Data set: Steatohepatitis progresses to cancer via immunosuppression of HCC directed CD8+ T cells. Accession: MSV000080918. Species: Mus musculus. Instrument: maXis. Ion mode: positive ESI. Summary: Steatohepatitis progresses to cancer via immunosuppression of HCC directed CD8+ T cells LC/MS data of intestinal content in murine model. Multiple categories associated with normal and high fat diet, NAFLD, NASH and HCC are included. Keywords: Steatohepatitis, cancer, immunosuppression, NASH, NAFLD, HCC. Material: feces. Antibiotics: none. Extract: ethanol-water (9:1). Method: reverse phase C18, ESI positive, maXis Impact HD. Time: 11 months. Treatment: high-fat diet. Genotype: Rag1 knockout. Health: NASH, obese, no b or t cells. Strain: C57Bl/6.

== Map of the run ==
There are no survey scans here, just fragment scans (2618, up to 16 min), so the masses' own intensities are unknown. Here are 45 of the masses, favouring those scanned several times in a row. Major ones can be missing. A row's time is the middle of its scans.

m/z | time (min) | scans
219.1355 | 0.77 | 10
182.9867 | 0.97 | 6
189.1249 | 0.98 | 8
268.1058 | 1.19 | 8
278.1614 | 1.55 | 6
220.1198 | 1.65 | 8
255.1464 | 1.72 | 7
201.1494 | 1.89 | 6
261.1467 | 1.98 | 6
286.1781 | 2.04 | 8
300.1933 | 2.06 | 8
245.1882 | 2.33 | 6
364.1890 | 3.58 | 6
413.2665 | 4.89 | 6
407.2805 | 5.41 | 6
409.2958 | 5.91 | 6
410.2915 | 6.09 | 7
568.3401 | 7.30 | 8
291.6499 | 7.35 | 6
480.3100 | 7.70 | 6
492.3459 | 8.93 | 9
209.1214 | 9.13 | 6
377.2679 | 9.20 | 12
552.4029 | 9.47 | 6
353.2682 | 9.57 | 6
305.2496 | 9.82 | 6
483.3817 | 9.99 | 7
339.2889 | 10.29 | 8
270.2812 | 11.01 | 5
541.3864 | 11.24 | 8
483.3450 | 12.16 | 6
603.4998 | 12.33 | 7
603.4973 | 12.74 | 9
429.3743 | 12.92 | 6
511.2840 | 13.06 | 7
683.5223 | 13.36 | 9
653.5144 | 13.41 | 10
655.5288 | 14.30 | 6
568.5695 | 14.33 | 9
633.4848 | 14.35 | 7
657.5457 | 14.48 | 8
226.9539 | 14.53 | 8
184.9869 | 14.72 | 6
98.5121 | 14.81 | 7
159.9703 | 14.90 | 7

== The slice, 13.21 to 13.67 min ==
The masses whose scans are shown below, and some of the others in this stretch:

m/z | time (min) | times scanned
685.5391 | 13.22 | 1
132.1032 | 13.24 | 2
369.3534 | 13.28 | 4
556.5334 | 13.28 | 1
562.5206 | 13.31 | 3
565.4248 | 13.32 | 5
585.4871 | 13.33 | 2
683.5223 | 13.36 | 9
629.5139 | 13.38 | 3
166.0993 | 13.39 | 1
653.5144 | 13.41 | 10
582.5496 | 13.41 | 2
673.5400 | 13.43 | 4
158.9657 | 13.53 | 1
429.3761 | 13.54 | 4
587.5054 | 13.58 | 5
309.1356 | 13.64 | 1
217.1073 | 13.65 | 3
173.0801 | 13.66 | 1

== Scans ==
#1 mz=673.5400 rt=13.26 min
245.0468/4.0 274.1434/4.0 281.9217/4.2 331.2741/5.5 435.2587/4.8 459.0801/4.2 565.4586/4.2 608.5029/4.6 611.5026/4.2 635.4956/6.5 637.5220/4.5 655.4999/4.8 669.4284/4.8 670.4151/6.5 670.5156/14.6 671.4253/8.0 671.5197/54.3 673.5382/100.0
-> Tentative composition C42H73O6+. The call may need more than this one scan.

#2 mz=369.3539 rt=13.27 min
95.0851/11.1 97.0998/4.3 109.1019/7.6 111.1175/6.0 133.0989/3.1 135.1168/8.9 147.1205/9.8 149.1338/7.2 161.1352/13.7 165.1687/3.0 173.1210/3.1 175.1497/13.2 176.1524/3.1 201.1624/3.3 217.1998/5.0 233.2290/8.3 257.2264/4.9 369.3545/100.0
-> Tentative composition C27H45+.

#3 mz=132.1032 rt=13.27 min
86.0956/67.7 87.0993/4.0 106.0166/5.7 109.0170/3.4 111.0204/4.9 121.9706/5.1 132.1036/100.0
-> Tentatively Leucine, CC(C)CC(N)C(=O)O or a related isomer (C6H13NO2, [M+H]+). Class: Carboxylic acids and derivatives. A better scan would help confirm this.
Assigned peaks:
- m/z 132.1036 C6H14NO2+ precursor
- m/z 86.0956 C5H12N+ (loss of CH2O2)

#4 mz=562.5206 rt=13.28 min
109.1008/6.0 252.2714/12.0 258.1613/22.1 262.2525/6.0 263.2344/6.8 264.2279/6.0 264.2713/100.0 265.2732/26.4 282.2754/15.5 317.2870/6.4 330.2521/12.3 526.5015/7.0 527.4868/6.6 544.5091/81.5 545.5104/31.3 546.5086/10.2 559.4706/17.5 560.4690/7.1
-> Likely the lipid Cer 36:3;O2 (C36H67NO3, [M+H]+).
Assigned peaks:
- m/z 544.5091 C36H66NO2+ (loss of H2O)
- m/z 527.4868 C36H63O2+ (loss of H2O + NH3)
- m/z 526.5015 C36H64NO+ (loss of 2 H2O)
- m/z 317.2870 C22H37O+
- m/z 264.2713 C18H34N+
- m/z 262.2525 C18H32N+
- m/z 252.2714 C17H34N+
- m/z 109.1008 C8H13+

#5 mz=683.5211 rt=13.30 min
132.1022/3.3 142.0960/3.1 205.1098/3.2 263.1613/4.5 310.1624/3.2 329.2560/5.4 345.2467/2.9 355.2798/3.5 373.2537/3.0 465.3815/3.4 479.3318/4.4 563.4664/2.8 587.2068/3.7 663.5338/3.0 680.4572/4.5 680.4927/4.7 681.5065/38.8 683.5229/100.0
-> Tentative composition C43H71O6+. A better scan would help confirm this.

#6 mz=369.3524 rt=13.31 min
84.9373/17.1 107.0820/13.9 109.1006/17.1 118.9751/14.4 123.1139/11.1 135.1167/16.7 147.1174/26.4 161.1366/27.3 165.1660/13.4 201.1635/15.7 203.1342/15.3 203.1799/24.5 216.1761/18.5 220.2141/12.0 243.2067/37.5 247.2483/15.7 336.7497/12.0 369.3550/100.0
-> Ion formula C27H45+; adduct and structure open.

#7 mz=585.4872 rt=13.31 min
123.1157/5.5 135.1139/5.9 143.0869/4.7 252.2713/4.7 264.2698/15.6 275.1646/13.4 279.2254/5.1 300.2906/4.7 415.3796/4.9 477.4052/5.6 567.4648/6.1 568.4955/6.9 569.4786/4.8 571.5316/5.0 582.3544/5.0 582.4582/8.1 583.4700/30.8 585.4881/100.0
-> Tentative composition C38H65O4+. A better scan would help confirm this.

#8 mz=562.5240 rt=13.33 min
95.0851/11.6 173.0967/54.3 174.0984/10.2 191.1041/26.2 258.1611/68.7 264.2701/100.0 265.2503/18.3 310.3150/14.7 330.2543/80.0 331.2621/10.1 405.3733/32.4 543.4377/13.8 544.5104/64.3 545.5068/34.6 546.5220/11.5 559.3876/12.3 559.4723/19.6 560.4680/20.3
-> Ion formula C36H68NO3+; adduct and structure open. A better scan would help confirm this.

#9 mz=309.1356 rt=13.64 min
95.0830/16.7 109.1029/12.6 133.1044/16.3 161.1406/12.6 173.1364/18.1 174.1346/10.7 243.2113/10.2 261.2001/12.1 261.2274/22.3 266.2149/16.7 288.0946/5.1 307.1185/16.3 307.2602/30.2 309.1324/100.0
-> Losses from the precursor: C6H8O6 to 133.1044. Low-mass fragments fit 174.1346 C6H16N5O+, 161.1406 C6H17N4O+, 109.1029 C8H13+.

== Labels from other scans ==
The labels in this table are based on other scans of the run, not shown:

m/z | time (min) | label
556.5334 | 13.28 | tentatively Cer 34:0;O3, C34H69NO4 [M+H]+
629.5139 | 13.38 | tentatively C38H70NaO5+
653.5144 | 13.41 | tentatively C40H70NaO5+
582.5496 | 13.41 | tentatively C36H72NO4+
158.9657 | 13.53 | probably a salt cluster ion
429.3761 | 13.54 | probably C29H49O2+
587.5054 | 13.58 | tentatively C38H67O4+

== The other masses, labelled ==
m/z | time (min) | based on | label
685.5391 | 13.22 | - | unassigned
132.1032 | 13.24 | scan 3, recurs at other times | tentatively Leucine or an isomer, C6H13NO2 [M+H]+ (perhaps background, or a peak's tail)
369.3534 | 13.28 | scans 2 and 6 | tentatively C27H45+
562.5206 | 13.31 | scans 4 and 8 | likely Cer 36:3;O2, C36H67NO3 [M+H]+
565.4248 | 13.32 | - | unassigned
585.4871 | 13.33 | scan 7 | tentatively C38H65O4+
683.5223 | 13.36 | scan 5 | tentatively C43H71O6+
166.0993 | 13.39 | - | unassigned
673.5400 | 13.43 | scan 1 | tentatively C42H73O6+
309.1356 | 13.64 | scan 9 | unassigned
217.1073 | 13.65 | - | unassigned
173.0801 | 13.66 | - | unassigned